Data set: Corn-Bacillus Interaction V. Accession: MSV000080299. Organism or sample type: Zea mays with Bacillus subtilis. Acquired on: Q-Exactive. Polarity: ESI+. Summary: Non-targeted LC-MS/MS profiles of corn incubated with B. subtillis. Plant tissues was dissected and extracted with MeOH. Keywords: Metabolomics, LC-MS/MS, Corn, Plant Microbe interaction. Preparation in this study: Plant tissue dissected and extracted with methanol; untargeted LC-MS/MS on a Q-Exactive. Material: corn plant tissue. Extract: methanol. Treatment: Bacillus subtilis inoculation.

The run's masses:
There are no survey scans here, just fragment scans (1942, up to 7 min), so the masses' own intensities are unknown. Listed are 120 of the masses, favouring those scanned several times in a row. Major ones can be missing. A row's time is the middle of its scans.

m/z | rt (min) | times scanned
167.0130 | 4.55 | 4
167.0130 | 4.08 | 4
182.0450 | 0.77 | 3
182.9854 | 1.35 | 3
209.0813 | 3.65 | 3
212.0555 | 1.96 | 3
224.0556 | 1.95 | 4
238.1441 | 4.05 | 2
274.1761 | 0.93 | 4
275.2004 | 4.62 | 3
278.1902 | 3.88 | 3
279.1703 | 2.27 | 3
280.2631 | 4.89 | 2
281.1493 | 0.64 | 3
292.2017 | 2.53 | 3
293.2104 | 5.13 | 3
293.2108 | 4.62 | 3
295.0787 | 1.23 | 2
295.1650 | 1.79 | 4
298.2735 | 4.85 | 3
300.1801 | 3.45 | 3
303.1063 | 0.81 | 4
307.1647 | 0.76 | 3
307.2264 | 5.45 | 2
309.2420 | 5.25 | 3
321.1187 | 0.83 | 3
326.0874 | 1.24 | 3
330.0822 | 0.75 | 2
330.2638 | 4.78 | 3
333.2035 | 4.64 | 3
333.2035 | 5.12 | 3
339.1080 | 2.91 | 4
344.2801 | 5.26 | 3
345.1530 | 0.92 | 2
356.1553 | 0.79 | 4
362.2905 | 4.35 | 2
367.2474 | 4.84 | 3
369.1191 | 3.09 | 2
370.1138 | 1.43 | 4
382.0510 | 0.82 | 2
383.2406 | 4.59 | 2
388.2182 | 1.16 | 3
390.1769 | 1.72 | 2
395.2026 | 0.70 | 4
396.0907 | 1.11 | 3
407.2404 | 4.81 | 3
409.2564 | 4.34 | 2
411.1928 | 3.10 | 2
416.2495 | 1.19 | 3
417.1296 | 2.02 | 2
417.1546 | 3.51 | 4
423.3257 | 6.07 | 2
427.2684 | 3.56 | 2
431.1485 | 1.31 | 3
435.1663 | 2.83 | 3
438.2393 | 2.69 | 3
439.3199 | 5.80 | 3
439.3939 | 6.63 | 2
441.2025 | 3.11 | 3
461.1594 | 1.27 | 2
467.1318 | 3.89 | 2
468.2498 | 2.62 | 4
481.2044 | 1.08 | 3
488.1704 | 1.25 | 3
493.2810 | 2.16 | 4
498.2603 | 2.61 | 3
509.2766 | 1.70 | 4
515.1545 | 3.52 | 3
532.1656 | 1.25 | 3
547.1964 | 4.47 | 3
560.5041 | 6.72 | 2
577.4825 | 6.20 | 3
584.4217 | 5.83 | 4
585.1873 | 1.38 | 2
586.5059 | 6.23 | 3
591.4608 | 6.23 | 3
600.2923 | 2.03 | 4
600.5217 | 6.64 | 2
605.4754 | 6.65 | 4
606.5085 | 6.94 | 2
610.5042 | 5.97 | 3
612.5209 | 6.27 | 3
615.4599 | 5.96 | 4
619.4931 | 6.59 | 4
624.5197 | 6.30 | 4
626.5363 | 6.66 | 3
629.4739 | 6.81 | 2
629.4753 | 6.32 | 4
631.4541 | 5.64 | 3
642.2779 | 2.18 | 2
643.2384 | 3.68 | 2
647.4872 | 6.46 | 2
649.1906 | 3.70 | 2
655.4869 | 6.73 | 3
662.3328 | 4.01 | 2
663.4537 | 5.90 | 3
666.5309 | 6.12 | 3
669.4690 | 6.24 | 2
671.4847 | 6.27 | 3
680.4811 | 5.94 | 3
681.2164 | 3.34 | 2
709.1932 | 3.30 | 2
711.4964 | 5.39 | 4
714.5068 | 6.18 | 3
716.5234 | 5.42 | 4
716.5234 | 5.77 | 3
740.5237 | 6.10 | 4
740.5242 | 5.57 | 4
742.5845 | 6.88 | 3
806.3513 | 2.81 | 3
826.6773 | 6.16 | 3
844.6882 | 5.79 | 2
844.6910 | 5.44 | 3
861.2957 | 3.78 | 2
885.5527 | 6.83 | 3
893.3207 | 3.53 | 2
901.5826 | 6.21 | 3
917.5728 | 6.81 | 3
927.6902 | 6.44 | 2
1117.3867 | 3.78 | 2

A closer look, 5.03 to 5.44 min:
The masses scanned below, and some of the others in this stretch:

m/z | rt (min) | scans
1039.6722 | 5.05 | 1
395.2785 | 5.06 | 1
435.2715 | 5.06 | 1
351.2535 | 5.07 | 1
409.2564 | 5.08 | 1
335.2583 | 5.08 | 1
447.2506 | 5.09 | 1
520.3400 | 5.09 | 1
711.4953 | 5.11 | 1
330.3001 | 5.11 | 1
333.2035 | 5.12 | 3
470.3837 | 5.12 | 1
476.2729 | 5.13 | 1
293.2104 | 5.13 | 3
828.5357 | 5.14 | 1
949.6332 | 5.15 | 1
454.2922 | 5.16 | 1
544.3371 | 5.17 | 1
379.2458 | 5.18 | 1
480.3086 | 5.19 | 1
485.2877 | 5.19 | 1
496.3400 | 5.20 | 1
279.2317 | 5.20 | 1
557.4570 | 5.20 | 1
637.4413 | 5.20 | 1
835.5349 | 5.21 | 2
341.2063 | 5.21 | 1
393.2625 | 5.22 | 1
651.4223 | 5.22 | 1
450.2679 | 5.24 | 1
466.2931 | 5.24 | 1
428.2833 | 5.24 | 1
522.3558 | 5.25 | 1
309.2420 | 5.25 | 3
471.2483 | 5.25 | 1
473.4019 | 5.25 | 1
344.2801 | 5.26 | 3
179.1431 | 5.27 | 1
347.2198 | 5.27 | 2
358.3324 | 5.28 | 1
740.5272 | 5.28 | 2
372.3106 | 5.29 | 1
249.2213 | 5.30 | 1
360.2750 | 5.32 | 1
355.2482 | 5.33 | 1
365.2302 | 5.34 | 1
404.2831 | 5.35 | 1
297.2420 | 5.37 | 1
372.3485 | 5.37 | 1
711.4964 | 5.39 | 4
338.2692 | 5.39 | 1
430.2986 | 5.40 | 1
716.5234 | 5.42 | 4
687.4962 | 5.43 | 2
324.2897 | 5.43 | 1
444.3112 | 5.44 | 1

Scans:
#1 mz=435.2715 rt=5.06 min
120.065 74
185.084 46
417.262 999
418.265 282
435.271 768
Neutral losses: H2O to 417.262. By mass alone: 120.065 C4H10NO3+. Formula: undetermined. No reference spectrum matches.

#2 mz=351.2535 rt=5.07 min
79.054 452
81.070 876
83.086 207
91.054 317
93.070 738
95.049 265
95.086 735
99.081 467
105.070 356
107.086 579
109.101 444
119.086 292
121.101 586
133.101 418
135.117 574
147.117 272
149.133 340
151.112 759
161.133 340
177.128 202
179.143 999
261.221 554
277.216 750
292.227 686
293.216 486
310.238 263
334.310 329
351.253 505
Composition C21H35O4+; not identified further. Confidence 1.00.
Peak assignments: 79.054 = C6H7+; 81.070 = C6H9+; 83.086 = C6H11+; 91.054 = C7H7+; 93.070 = C7H9+; 95.049 = C6H7O+; 95.086 = C7H11+; 99.081 = C6H11O+; 105.070 = C8H9+; 107.086 = C8H11+; 109.101 = C8H13+; 119.086 = C9H11+; 121.101 = C9H13+; 133.101 = C10H13+; 135.117 = C10H15+; 147.117 = C11H15+; 149.133 = C11H17+; 151.112 = C10H15O+; 161.133 = C12H17+; 177.128 = C12H17O+; 179.143 = C12H19O+; 261.221 = C18H29O+ (C3H6O3 lost); 277.216 = C18H29O2+ (C3H6O2 lost); 351.253 = precursor

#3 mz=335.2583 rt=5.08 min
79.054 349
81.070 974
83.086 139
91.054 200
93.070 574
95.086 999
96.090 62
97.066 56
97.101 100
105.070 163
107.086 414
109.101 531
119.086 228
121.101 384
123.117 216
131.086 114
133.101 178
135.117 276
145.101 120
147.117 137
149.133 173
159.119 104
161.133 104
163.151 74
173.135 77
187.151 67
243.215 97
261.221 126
Formula C21H34O3 ([M+H]+), rings plus double bonds: 5. No structure assigned.
Peak assignments: 79.054 = C6H7+; 81.070 = C6H9+; 83.086 = C6H11+; 91.054 = C7H7+; 93.070 = C7H9+; 95.086 = C7H11+; 97.101 = C7H13+; 105.070 = C8H9+; 107.086 = C8H11+; 109.101 = C8H13+; 119.086 = C9H11+; 121.101 = C9H13+; 123.117 = C9H15+; 131.086 = C10H11+; 133.101 = C10H13+; 135.117 = C10H15+; 145.101 = C11H13+; 147.117 = C11H15+; 149.133 = C11H17+; 161.133 = C12H17+; 261.221 = C18H29O+ (C3H6O2 lost)

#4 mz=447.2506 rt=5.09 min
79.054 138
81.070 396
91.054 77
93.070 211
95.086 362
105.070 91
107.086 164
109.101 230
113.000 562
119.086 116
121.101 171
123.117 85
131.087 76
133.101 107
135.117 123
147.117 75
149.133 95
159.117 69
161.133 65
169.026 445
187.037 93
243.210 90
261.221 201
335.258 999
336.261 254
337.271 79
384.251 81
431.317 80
C22H40O7P+; most likely C22H39O7P as [M+H]+. No structure assigned. Confidence 0.98.
Ranked candidates for C22H39O7P [M+H]+: CCC=CCC=CCC=CCCCCCCCC(=O)OCC(O)COP(=O)(O)OC (in silico): 11%; CCC=CCC=CCC=CCCCCCCCC(=O)OC(CO)COP(=O)(O)OC (in silico): 4%; none of these: 85%
Peak assignments: 79.054 = C6H7+; 81.070 = C6H9+; 91.054 = C7H7+; 93.070 = C7H9+; 95.086 = C7H11+; 105.070 = C8H9+; 107.086 = C8H11+; 109.101 = C8H13+; 113.000 = CH6O4P+; 119.086 = C9H11+; 121.101 = C9H13+; 123.117 = C9H15+; 133.101 = C10H13+; 135.117 = C10H15+; 147.117 = C11H15+; 149.133 = C11H17+; 159.117 = C12H15+; 161.133 = C12H17+; 169.026 = C4H10O5P+; 187.037 = C4H12O6P+; 243.210 = C18H27+; 261.221 = C18H29O+; 335.258 = C21H35O3+

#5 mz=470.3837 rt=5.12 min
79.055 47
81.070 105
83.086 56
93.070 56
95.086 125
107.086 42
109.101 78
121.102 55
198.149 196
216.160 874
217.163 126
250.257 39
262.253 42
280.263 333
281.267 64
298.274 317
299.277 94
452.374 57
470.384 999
Best ion formula, uncertain: C27H52NO5+. Confidence 0.78.
Peak assignments: 79.055 = C6H7+; 81.070 = C6H9+; 83.086 = C6H11+; 93.070 = C7H9+; 95.086 = C7H11+; 107.086 = C8H11+; 109.101 = C8H13+; 121.102 = C9H13+; 198.149 = C11H20NO2+; 216.160 = C11H22NO3+; 262.253 = C18H32N+; 280.263 = C18H34NO+; 298.274 = C18H36NO2+; 452.374 = C27H50NO4+ (H2O lost); 470.384 = precursor

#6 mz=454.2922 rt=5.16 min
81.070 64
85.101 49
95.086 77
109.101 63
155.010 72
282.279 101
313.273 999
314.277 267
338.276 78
[M+H]+ of LPE 16:0, C21H44NO7P (rule-based lipid annotation).
Peak assignments: 81.070 = C6H9+; 85.101 = C6H13+; 95.086 = C7H11+; 109.101 = C8H13+; 155.010 = C3H8O5P+; 282.279 = C18H36NO+; 313.273 = C19H37O3+

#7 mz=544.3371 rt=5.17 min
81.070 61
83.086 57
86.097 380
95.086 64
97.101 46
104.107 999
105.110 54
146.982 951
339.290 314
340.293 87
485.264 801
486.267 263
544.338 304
C26H52NO7P, seen as [M+Na]+: LPC 18:1. Double-bond position and branching are not determined.
Peak assignments: 81.070 = C6H9+; 83.086 = C6H11+; 86.097 = C5H12N+; 95.086 = C7H11+; 97.101 = C7H13+; 104.107 = C5H14NO+; 146.982 = C2H5NaO4P+; 339.290 = C21H39O3+; 485.264 = C23H43NaO7P+ (C3H9N lost); 544.338 = precursor

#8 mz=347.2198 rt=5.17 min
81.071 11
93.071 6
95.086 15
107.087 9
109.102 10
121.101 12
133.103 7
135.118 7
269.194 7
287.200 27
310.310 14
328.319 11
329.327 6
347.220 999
C19H32NaO4+; most likely C19H32O4 as [M+Na]+. No structure assigned. Confidence 0.92.
Ranked candidates for C19H32O4 [M+Na]+: CC(=O)OCC1C(C)(OC(C)=O)CCC2C(C)(C)CCCC21C: 6%; 11,12-Diacetoxydrimane, CC(=O)OCC1CCC2C(C)(C)CCCC2(C)C1COC(C)=O: 5%; none of these: 89%
Peak assignments: 81.071 = C6H9+; 93.071 = C7H9+; 95.086 = C7H11+; 109.102 = C8H13+; 121.101 = C9H13+; 347.220 = precursor

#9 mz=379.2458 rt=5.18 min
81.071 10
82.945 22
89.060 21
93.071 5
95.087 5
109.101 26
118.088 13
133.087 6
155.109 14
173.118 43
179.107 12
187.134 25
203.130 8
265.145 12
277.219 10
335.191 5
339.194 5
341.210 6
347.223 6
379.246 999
C20H36NaO5+; most likely C20H36O5 as [M+Na]+. No structure assigned. This ion alone may not settle the call. Confidence 0.90.
Peak assignments: 81.071 = C6H9+; 93.071 = C7H9+; 109.101 = C8H13+; 173.118 = C9H17O3+; 179.107 = C11H15O2+; 187.134 = C10H19O3+; 379.246 = precursor

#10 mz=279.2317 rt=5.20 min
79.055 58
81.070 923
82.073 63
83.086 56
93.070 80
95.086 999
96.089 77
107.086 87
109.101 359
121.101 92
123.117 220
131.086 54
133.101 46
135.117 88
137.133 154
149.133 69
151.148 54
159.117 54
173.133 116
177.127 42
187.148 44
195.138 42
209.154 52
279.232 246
[M+H]+ of FA 18:3, C18H30O2; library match, given at the level the spectrum supports.
Peak assignments: 79.055 = C6H7+; 81.070 = C6H9+; 83.086 = C6H11+; 93.070 = C7H9+; 95.086 = C7H11+; 107.086 = C8H11+; 109.101 = C8H13+; 121.101 = C9H13+; 123.117 = C9H15+; 131.086 = C10H11+; 133.101 = C10H13+; 135.117 = C10H15+; 137.133 = C10H17+; 149.133 = C11H17+; 151.148 = C11H19+; 177.127 = C12H17O+; 195.138 = C12H19O2+ (C6H12 lost); 209.154 = C13H21O2+ (C5H10 lost); 279.232 = precursor

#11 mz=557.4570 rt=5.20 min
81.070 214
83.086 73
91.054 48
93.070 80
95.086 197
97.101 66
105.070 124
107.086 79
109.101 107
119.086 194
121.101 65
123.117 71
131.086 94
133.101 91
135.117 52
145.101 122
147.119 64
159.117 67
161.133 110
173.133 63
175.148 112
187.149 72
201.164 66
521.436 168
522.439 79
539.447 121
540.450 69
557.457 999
Comes out with scan 10, and together they fit one molecule, C18H30O2, as [M+H]+ there and [2M+H]+ here. So this ion is probably C36H61O4+.
Peak assignments: 81.070 = C6H9+; 83.086 = C6H11+; 91.054 = C7H7+; 93.070 = C7H9+; 95.086 = C7H11+; 97.101 = C7H13+; 105.070 = C8H9+; 107.086 = C8H11+; 109.101 = C8H13+; 119.086 = C9H11+; 121.101 = C9H13+; 123.117 = C9H15+; 131.086 = C10H11+; 133.101 = C10H13+; 135.117 = C10H15+; 145.101 = C11H13+; 159.117 = C12H15+; 161.133 = C12H17+; 173.133 = C13H17+; 175.148 = C13H19+; 187.149 = C14H19+; 201.164 = C15H21+; 521.436 = C36H57O2+ (2 H2O lost); 539.447 = C36H59O3+ (H2O lost); 557.457 = precursor

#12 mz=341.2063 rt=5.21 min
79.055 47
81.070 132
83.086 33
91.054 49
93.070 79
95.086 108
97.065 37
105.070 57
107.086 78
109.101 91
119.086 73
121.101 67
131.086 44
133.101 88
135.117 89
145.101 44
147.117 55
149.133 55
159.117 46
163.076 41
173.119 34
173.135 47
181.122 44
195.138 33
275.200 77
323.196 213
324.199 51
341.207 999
C20H30NaO3+; most likely C20H30O3 as [M+Na]+. No structure assigned. Confidence 0.79.
Peak assignments: 79.055 = C6H7+; 81.070 = C6H9+; 83.086 = C6H11+; 91.054 = C7H7+; 93.070 = C7H9+; 95.086 = C7H11+; 97.065 = C6H9O+; 105.070 = C8H9+; 107.086 = C8H11+; 109.101 = C8H13+; 119.086 = C9H11+; 121.101 = C9H13+; 131.086 = C10H11+; 133.101 = C10H13+; 135.117 = C10H15+; 145.101 = C11H13+; 147.117 = C11H15+; 149.133 = C11H17+; 159.117 = C12H15+; 163.076 = C10H11O2+; 181.122 = C11H17O2+; 195.138 = C12H19O2+; 275.200 = C18H27O2+ (C2H3NaO lost); 341.207 = precursor

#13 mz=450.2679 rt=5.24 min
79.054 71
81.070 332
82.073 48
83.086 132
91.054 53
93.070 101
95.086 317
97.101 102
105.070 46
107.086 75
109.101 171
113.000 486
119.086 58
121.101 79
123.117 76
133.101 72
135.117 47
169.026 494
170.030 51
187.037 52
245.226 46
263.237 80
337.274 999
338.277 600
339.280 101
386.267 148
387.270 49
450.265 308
Best ion formula, uncertain: C23H41NNaO4S+. This ion alone may not settle the call. Confidence 0.66.
Peak assignments: 79.054 = C6H7+; 81.070 = C6H9+; 83.086 = C6H11+; 91.054 = C7H7+; 93.070 = C7H9+; 95.086 = C7H11+; 97.101 = C7H13+; 105.070 = C8H9+; 107.086 = C8H11+; 109.101 = C8H13+; 119.086 = C9H11+; 121.101 = C9H13+; 123.117 = C9H15+; 133.101 = C10H13+; 135.117 = C10H15+; 245.226 = C18H29+; 263.237 = C18H31O+; 386.267 = C22H37NNaO3+ (CH4OS lost); 450.265 = precursor

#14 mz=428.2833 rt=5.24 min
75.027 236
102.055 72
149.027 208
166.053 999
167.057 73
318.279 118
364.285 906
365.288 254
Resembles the [M+H]+ spectrum of FA 18:2 amide of methionine (m/z 412.2880); the precursor differs by +O. Likely C23H41NO4S, observed as [M+H]+. Treat the relationship as a lead only.
Peak assignments: 102.055 = C4H8NO2+; 149.027 = C5H9O3S+; 166.053 = C5H12NO3S+; 318.279 = C21H36NO+; 364.285 = C22H38NO3+ (CH4OS lost)

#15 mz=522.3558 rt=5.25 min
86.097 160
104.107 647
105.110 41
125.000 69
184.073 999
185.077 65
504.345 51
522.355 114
Appears at about the same time as scan 7, and together they fit one molecule, C26H52NO7P, as [M+Na]+ there and [M+H]+ here. lysophosphatidylcholine; LPC 18:1; C26H52NO7P; [M+H]+.
Peak assignments: 86.097 = C5H12N+; 104.107 = C5H14NO+; 125.000 = C2H6O4P+; 184.073 = C5H15NO4P+; 504.345 = C26H51NO6P+ (H2O lost); 522.355 = precursor

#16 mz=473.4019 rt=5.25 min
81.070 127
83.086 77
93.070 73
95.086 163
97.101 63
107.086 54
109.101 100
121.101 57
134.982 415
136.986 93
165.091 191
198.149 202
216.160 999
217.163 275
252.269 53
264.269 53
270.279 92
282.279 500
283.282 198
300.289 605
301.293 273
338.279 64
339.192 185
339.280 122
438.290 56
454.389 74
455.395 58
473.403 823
By mass alone: 121.101 C9H13+, 109.101 C8H13+, 107.086 C8H11+, 97.101 C7H13+, 95.086 C7H11+, 93.070 C7H9+, 83.086 C6H11+, 81.070 C6H9+. Formula: undetermined. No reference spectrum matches.

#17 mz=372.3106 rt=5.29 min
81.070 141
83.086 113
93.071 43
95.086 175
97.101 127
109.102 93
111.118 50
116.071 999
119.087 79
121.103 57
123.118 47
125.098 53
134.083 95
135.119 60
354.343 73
Composition C21H42NO4+; not identified further. Confidence 0.98.
Peak assignments: 81.070 = C6H9+; 83.086 = C6H11+; 93.071 = C7H9+; 95.086 = C7H11+; 97.101 = C7H13+

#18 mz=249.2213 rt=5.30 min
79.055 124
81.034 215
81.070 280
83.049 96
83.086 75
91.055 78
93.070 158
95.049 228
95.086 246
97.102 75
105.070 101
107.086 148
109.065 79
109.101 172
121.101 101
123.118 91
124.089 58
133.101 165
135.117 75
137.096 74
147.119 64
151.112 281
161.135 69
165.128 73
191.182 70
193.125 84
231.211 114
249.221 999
Composition C17H29O+; not identified further. Confidence 0.98.
Peak assignments: 79.055 = C6H7+; 81.034 = C5H5O+; 81.070 = C6H9+; 83.049 = C5H7O+; 83.086 = C6H11+; 91.055 = C7H7+; 93.070 = C7H9+; 95.049 = C6H7O+; 95.086 = C7H11+; 105.070 = C8H9+; 107.086 = C8H11+; 109.065 = C7H9O+; 109.101 = C8H13+; 121.101 = C9H13+; 133.101 = C10H13+; 135.117 = C10H15+; 137.096 = C9H13O+; 151.112 = C10H15O+ (C7H14 lost); 165.128 = C11H17O+ (C6H12 lost); 231.211 = C17H27+ (H2O lost); 249.221 = precursor

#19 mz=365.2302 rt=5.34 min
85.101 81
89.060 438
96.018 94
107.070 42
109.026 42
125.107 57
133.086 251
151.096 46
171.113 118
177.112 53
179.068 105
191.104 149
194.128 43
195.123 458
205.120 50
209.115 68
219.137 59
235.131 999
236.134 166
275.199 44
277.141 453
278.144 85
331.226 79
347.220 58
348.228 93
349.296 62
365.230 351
Best ion formula, uncertain: C19H34NaO5+. This ion alone may not settle the call. Confidence 0.81.
Peak assignments: 85.101 = C6H13+; 107.070 = C4H11O3+; 109.026 = C4H6NaO2+; 151.096 = C6H15O4+; 179.068 = C8H12NaO3+; 191.104 = C10H16NaO2+; 195.123 = C8H19O5+; 205.120 = C11H18NaO2+; 209.115 = C10H18NaO3+; 219.137 = C12H20NaO2+; 235.131 = C12H20NaO3+; 275.199 = C16H28NaO2+ (C3H6O3 lost); 277.141 = C14H22NaO4+ (C5H12O lost); 347.220 = C19H32NaO4+ (H2O lost); 365.230 = precursor

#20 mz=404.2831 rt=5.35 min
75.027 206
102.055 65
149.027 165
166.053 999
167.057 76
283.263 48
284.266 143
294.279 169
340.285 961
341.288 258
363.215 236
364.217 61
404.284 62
C21H42NO4S+; most likely C21H41NO4S as [M+H]+. No structure assigned. Confidence 0.96.
Ranked candidates for C21H41NO4S [M+H]+: 2-(hexadecanoylamino)-4-methylsulfinylbutanoic acid, CCCCCCCCCCCCCCCC(=O)NC(CCS(C)=O)C(=O)O (in silico): 14%; none of these: 86%
Peak assignments: 75.027 = C3H7S+; 102.055 = C4H8NO2+; 149.027 = C5H9O3S+; 166.053 = C5H12NO3S+; 283.263 = C18H35O2+; 294.279 = C19H36NO+; 340.285 = C20H38NO3+ (CH4OS lost); 404.284 = precursor

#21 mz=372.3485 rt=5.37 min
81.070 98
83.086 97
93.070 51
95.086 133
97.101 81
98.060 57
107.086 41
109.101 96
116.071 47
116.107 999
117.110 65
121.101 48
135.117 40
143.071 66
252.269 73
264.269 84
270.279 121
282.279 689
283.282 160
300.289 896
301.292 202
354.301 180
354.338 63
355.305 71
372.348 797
C22H46NO3+; most likely C22H45NO3 as [M+H]+. No structure assigned. Confidence 0.95.
Peak assignments: 81.070 = C6H9+; 83.086 = C6H11+; 93.070 = C7H9+; 95.086 = C7H11+; 97.101 = C7H13+; 98.060 = C5H8NO+; 107.086 = C8H11+; 109.101 = C8H13+; 116.071 = C5H10NO2+; 116.107 = C6H14NO+; 121.101 = C9H13+; 135.117 = C10H15+; 143.071 = C7H11O3+; 252.269 = C17H34N+; 270.279 = C17H36NO+; 282.279 = C18H36NO+ (C4H10O2 lost); 300.289 = C18H38NO2+ (C4H8O lost); 354.338 = C22H44NO2+ (H2O lost); 372.348 = precursor

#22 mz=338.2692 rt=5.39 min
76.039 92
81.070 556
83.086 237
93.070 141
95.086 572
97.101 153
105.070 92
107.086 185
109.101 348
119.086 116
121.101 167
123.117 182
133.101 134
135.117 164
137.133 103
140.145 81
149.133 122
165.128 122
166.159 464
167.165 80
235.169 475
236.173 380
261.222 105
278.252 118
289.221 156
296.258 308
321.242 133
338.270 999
Composition C20H36NO3+; not identified further. Confidence 1.00.
Peak assignments: 76.039 = C2H6NO2+; 81.070 = C6H9+; 83.086 = C6H11+; 93.070 = C7H9+; 95.086 = C7H11+; 97.101 = C7H13+; 105.070 = C8H9+; 107.086 = C8H11+; 109.101 = C8H13+; 119.086 = C9H11+; 121.101 = C9H13+; 123.117 = C9H15+; 133.101 = C10H13+; 135.117 = C10H15+; 137.133 = C10H17+; 149.133 = C11H17+; 165.128 = C11H17O+; 166.159 = C11H20N+; 235.169 = C15H23O2+; 261.222 = C18H29O+ (C2H7NO2 lost); 296.258 = C18H34NO2+ (C2H2O lost); 321.242 = C20H33O3+ (NH3 lost); 338.270 = precursor

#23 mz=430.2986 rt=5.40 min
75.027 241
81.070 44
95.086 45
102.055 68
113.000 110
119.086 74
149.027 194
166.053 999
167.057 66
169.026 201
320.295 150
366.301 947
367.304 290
C23H44NO4S+; most likely C23H43NO4S as [M+H]+. No structure assigned. Confidence 0.95. Likely class: Carboxylic acids and derivatives.
Peak assignments: 75.027 = C3H7S+; 81.070 = C6H9+; 95.086 = C7H11+; 102.055 = C4H8NO2+; 119.086 = C9H11+; 149.027 = C5H9O3S+; 166.053 = C5H12NO3S+; 320.295 = C21H38NO+; 366.301 = C22H40NO3+ (CH4OS lost)

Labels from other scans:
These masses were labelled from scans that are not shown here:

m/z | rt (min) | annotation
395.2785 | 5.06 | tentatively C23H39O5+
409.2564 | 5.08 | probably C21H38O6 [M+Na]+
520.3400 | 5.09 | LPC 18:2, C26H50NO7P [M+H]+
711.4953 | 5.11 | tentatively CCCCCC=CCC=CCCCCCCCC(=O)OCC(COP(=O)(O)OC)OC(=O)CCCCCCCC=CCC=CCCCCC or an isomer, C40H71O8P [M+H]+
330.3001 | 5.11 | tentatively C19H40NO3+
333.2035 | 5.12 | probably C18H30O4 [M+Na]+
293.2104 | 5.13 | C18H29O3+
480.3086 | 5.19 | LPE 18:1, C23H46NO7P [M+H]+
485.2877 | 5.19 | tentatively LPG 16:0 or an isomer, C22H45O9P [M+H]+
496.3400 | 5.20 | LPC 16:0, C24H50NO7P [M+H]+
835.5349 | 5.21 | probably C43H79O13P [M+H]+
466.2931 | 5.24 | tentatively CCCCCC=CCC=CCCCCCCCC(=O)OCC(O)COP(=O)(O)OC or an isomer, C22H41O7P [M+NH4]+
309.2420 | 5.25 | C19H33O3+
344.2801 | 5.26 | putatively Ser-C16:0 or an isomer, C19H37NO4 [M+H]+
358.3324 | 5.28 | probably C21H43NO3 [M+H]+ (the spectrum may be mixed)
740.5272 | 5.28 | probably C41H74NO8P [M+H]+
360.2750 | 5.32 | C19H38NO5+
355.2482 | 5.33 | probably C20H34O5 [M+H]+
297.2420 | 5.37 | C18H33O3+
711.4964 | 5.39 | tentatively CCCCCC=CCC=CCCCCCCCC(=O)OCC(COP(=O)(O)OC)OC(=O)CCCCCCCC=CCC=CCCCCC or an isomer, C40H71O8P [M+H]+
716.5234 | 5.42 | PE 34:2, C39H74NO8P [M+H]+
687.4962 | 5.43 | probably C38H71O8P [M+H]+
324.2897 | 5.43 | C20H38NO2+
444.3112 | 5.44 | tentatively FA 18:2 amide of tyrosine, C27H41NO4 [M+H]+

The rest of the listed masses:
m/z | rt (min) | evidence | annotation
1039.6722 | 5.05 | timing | probably [2M+H]+ of the molecule that gives 520.3400 (LPC 18:2)
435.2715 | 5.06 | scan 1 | unassigned
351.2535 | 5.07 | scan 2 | C21H35O4+
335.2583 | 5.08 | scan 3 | probably C21H34O3 [M+H]+
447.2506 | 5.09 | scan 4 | probably C22H39O7P [M+H]+
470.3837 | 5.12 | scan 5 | tentatively C27H52NO5+
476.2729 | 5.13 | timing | probably [M+Na]+ of the molecule that gives 454.2922 (LPE 16:0)
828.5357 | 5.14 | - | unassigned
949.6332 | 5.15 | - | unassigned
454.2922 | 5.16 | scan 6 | LPE 16:0, C21H44NO7P [M+H]+
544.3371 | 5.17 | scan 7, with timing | probably [M+Na]+ of the molecule that gives 522.3558 (LPC 18:1)
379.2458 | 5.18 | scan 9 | probably C20H36O5 [M+Na]+
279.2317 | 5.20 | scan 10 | putatively FA 18:3, C18H30O2 [M+H]+
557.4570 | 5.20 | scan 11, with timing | probably [2M+H]+ of the molecule that gives 279.2317 (putatively FA 18:3)
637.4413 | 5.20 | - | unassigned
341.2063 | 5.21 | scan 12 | probably C20H30O3 [M+Na]+
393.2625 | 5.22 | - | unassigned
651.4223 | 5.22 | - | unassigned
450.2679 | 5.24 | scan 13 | tentatively C23H41NNaO4S+
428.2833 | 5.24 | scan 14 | probably C23H41NO4S [M+H]+
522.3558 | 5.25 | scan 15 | LPC 18:1, C26H52NO7P [M+H]+
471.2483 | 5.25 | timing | probably [M+Na]+ of the molecule that gives 466.2931 (tentatively CCCCCC=CCC=CCCCCCCCC(=O)OCC(O)COP(=O)(O)OC or an isomer)
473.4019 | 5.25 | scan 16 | unassigned
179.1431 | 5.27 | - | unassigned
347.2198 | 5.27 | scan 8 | probably C19H32O4 [M+Na]+
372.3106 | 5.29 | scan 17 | C21H42NO4+
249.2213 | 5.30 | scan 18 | C17H29O+
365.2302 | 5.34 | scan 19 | tentatively C19H34NaO5+
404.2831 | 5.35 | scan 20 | probably C21H41NO4S [M+H]+
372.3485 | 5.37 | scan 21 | probably C22H45NO3 [M+H]+
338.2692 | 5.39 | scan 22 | C20H36NO3+
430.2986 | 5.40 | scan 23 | probably C23H43NO4S [M+H]+

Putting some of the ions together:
- At 5.09 min, 2 masses probably come from one molecule, LPC 18:2 (C26H50NO7P): 520.3400 [M+H]+ and 1039.6722 [2M+H]+.
- At 5.16 min, 2 masses probably come from one molecule, LPE 16:0 (C21H44NO7P): 454.2922 [M+H]+ and 476.2729 [M+Na]+.
- At 5.20 min, 2 masses probably come from one molecule, putatively FA 18:3 (C18H30O2): 279.2317 [M+H]+ and 557.4570 [2M+H]+.
- At 5.24 min, 2 masses probably come from one molecule, tentatively CCCCCC=CCC=CCCCCCCCC(=O)OCC(O)COP(=O)(O)OC or an isomer (C22H41O7P): 466.2931 [M+NH4]+ and 471.2483 [M+Na]+.
- At 5.25 min, 2 masses probably come from one molecule, LPC 18:1 (C26H52NO7P): 522.3558 [M+H]+ and 544.3371 [M+Na]+.